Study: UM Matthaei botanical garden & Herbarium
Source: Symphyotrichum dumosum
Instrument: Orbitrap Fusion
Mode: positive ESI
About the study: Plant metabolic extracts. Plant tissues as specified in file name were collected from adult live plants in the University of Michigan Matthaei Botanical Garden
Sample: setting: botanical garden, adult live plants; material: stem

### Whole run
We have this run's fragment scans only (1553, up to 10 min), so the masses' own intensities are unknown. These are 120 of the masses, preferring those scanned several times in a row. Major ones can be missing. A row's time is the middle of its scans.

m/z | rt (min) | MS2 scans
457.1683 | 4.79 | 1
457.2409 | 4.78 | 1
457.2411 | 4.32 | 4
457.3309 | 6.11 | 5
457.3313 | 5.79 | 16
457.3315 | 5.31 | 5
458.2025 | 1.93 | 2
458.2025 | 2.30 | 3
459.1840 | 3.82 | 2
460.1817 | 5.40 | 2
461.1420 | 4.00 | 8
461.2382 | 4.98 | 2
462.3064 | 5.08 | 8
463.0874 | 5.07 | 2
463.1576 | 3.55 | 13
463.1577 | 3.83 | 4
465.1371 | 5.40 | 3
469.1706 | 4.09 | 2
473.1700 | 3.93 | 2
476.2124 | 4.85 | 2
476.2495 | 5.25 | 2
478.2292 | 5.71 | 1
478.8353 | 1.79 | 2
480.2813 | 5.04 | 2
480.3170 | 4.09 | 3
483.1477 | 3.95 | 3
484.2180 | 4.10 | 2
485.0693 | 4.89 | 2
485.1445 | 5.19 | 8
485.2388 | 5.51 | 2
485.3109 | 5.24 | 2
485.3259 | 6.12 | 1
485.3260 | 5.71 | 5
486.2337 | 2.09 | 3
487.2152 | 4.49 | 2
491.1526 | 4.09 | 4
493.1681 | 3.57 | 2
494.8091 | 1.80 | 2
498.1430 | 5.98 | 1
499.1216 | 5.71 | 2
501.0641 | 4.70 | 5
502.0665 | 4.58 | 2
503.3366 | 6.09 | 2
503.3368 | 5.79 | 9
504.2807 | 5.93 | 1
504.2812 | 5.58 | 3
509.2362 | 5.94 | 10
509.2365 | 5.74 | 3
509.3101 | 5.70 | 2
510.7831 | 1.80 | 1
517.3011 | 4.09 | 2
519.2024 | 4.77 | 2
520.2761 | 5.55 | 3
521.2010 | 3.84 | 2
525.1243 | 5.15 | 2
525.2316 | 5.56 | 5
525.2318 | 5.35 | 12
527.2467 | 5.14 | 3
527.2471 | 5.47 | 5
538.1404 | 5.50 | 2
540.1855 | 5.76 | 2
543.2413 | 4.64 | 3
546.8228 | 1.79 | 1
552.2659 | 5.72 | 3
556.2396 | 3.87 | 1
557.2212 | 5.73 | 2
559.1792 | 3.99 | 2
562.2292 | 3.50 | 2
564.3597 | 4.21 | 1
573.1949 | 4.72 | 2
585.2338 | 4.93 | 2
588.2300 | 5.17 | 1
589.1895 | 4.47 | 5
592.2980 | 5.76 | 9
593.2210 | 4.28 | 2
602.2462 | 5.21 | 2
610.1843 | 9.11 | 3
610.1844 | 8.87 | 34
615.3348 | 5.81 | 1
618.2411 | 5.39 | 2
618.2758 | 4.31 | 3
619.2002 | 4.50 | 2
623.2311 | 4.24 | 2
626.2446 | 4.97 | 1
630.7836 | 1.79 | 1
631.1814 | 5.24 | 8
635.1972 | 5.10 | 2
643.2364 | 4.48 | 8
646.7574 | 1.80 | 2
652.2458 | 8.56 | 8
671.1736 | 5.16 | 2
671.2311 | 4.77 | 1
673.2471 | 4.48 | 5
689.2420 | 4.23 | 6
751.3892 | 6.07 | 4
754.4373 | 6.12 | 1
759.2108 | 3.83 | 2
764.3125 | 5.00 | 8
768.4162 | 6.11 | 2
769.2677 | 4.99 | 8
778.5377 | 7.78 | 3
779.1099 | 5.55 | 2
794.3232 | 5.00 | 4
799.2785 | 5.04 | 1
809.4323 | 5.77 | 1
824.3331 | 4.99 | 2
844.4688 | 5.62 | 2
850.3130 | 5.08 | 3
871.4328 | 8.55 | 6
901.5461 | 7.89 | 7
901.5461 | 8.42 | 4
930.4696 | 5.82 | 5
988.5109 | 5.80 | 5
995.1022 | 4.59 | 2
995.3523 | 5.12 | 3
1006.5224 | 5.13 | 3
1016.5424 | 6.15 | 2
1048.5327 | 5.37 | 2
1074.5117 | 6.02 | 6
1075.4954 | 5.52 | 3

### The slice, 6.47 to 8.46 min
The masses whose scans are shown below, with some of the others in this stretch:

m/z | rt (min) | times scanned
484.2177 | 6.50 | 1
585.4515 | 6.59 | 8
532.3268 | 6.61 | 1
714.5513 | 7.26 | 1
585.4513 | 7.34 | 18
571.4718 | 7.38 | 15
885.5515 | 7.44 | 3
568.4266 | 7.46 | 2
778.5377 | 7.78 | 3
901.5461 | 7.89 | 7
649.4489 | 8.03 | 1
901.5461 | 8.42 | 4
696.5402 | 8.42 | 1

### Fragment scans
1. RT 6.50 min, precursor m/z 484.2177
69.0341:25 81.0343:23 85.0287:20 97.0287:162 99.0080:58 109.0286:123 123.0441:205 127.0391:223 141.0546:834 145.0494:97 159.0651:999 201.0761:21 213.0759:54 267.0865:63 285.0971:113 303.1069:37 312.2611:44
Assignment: Best ion formula, uncertain: C23H34NO10+.
Peak assignments:
  m/z 97.0287 C5H5O2+
  m/z 99.0080 C4H3O3+
  m/z 109.0286 C6H5O2+
  m/z 123.0441 C7H7O2+
  m/z 127.0391 C6H7O3+
  m/z 141.0546 C7H9O3+
  m/z 145.0494 C6H9O4+
  m/z 159.0651 C7H11O4+
  m/z 213.0759 C10H13O5+
  m/z 267.0865 C13H15O6+
  m/z 285.0971 C13H17O7+ loss of C10H17NO3

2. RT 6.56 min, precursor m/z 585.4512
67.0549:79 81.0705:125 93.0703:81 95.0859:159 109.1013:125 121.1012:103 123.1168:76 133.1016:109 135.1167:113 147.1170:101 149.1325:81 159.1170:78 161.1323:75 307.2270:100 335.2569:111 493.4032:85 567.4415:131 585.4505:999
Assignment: The ion is C37H61O5+.
Peak assignments:
  m/z 67.0549 C5H7+
  m/z 81.0705 C6H9+
  m/z 93.0703 C7H9+
  m/z 95.0859 C7H11+
  m/z 109.1013 C8H13+
  m/z 121.1012 C9H13+
  m/z 123.1168 C9H15+
  m/z 133.1016 C10H13+
  m/z 135.1167 C10H15+
  m/z 147.1170 C11H15+
  m/z 149.1325 C11H17+
  m/z 159.1170 C12H15+
  m/z 161.1323 C12H17+
  m/z 307.2270 C19H31O3+
  m/z 335.2569 C21H35O3+
  m/z 493.4032 C34H53O2+ loss of C3H8O3
  m/z 567.4415 C37H59O4+ loss of H2O
  m/z 585.4505 C37H61O5+ (precursor)

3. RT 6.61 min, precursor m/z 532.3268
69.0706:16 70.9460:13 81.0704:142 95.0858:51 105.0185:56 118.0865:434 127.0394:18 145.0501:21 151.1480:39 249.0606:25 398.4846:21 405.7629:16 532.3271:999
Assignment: Best ion formula, uncertain: C30H46NO7+.
Peak assignments:
  m/z 81.0704 C6H9+
  m/z 95.0858 C7H11+
  m/z 105.0185 C3H5O4+
  m/z 118.0865 C5H12NO2+
  m/z 127.0394 C6H7O3+
  m/z 145.0501 C6H9O4+
  m/z 151.1480 C11H19+
  m/z 532.3271 C30H46NO7+ (precursor)
Candidates for C30H45NO7 [M+H]+, with the chance of each:
  C=C1C(=O)C23C(O)CC4C(C)(C)C(=O)CCC4(C)C2CCC1C3OC(=O)C(NC(=O)OC(C)(C)C)C(C)C 6%
  C=C1C(=O)C23C(OC(=O)C(NC(=O)OC(C)(C)C)C(C)C)CC4C(C)(C)C(=O)CCC4(C)C2CCC1C3O 5%
  not listed 89%

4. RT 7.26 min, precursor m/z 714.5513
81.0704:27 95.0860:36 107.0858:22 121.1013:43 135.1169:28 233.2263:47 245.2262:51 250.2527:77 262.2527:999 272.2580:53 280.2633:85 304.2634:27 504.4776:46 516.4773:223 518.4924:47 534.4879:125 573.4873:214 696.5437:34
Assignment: Tentatively the lipid HexCer 34:2;O3 (C40H75NO9, [M+H]+).
Peak assignments:
  m/z 121.1013 C9H13+
  m/z 233.2263 C17H29+
  m/z 245.2262 C18H29+
  m/z 250.2527 C17H32N+
  m/z 262.2527 C18H32N+
  m/z 272.2580 C16H34NO2+
  m/z 280.2633 C18H34NO+
  m/z 504.4776 C33H62NO2+
  m/z 516.4773 C34H62NO2+ loss of C6H14O7
  m/z 518.4924 C34H64NO2+ loss of C6H12O7
  m/z 534.4879 C34H64NO3+ loss of C6H12O6
  m/z 573.4873 C37H65O4+

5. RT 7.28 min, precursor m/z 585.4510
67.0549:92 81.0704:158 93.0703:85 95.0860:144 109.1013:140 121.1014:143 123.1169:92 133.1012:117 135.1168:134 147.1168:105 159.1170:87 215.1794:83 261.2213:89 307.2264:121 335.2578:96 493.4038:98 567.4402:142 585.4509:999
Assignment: Best ion formula, uncertain: C37H61O5+.
Peak assignments:
  m/z 67.0549 C5H7+
  m/z 81.0704 C6H9+
  m/z 93.0703 C7H9+
  m/z 95.0860 C7H11+
  m/z 109.1013 C8H13+
  m/z 121.1014 C9H13+
  m/z 123.1169 C9H15+
  m/z 133.1012 C10H13+
  m/z 135.1168 C10H15+
  m/z 147.1168 C11H15+
  m/z 159.1170 C12H15+
  m/z 215.1794 C16H23+
  m/z 261.2213 C18H29O+
  m/z 307.2264 C19H31O3+
  m/z 335.2578 C21H35O3+
  m/z 493.4038 C34H53O2+ loss of C3H8O3
  m/z 567.4402 C37H59O4+ loss of H2O
  m/z 585.4509 C37H61O5+ (precursor)

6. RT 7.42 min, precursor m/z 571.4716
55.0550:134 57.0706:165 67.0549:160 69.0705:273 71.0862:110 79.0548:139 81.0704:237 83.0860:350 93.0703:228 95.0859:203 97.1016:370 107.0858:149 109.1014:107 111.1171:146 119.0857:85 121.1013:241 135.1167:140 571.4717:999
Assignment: Best ion formula, uncertain: C37H63O4+.
Peak assignments:
  m/z 55.0550 C4H7+
  m/z 57.0706 C4H9+
  m/z 67.0549 C5H7+
  m/z 69.0705 C5H9+
  m/z 71.0862 C5H11+
  m/z 79.0548 C6H7+
  m/z 81.0704 C6H9+
  m/z 83.0860 C6H11+
  m/z 93.0703 C7H9+
  m/z 95.0859 C7H11+
  m/z 97.1016 C7H13+
  m/z 107.0858 C8H11+
  m/z 109.1014 C8H13+
  m/z 111.1171 C8H15+
  m/z 119.0857 C9H11+
  m/z 121.1013 C9H13+
  m/z 135.1167 C10H15+
  m/z 571.4717 C37H63O4+ (precursor)

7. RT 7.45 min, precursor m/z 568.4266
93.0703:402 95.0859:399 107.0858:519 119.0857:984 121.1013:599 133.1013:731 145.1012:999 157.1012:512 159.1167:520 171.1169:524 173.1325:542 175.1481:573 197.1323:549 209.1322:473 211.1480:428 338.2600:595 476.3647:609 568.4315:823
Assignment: By mass alone: 173.1325 C13H17+, 171.1169 C13H15+, 159.1167 C12H15+, 157.1012 C12H13+, 145.1012 C11H13+, 133.1013 C10H13+, 121.1013 C9H13+, 119.0857 C9H11+, 107.0858 C8H11+, 95.0859 C7H11+, 93.0703 C7H9+. Formula candidates: C38H54N3O+ 0.15.

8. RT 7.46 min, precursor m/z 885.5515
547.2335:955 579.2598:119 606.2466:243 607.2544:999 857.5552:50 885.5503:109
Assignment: Tentatively Pheophytin-b, C=Cc1c(C)c2cc3nc(c4c5[nH]c(cc6nc(cc1[nH]2)C(C=O)=C6CC)c(C)c5C(=O)C4C(=O)OC)C(CCC(=O)OCC=C(C)CCCC(C)CCCC(C)CCCC(C)C)C3C or a related isomer (C55H72N4O6, [M+H]+).
Peak assignments:
  m/z 547.2335 C33H31N4O4+
  m/z 579.2598 C34H35N4O5+
  m/z 606.2466 C35H34N4O6+•
  m/z 607.2544 C35H35N4O6+
  m/z 857.5552 C54H73N4O5+ loss of CO
  m/z 885.5503 C55H73N4O6+ (precursor)

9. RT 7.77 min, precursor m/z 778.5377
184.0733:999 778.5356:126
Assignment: Likely formula C44H76NO8P ([M+H]+, ion C44H77NO8P+).
Peak assignments:
  m/z 184.0733 C5H15NO4P+
  m/z 778.5356 C44H77NO8P+ (precursor)

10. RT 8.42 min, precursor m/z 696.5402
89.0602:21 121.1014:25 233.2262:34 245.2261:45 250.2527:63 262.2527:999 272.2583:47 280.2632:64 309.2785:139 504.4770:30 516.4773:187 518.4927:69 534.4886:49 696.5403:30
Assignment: Likely formula C40H73NO8 ([M+H]+, ion C40H74NO8+).
Peak assignments:
  m/z 245.2261 C18H29+
  m/z 250.2527 C17H32N+
  m/z 262.2527 C18H32N+
  m/z 272.2583 C16H34NO2+
  m/z 280.2632 C18H34NO+
  m/z 309.2785 C20H37O2+
  m/z 516.4773 C34H62NO2+ loss of C6H12O6
  m/z 518.4927 C34H64NO2+ loss of C6H10O6
  m/z 534.4886 C34H64NO3+ loss of C6H10O5
  m/z 696.5403 C40H74NO8+ (precursor)

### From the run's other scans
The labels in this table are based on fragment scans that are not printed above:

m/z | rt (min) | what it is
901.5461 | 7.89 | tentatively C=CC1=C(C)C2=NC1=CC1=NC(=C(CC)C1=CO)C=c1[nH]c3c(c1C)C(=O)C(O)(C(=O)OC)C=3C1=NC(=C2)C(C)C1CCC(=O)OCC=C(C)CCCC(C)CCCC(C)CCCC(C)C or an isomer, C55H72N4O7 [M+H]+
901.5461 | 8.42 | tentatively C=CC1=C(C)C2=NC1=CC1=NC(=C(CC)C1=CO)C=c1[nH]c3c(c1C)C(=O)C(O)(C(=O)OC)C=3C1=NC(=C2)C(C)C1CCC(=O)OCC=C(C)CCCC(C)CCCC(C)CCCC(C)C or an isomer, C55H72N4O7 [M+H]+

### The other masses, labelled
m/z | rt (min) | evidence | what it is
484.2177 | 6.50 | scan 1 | tentatively C23H34NO10+
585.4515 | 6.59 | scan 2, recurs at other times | C37H61O5+ (perhaps background, or a peak's tail)
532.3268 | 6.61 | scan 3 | tentatively C30H46NO7+
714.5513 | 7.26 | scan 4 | tentatively HexCer 34:2;O3, C40H75NO9 [M+H]+
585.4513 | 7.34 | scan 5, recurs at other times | tentatively C37H61O5+ (perhaps background, or a peak's tail)
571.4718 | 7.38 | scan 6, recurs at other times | tentatively C37H63O4+ (perhaps background, or a peak's tail)
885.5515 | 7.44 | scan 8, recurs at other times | tentatively Pheophytin-b or an isomer, C55H72N4O6 [M+H]+ (perhaps background, or a peak's tail)
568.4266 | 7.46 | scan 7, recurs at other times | no label (perhaps background, or a peak's tail)
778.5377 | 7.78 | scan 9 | probably C44H76NO8P [M+H]+
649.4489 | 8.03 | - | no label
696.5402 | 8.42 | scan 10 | probably C40H73NO8 [M+H]+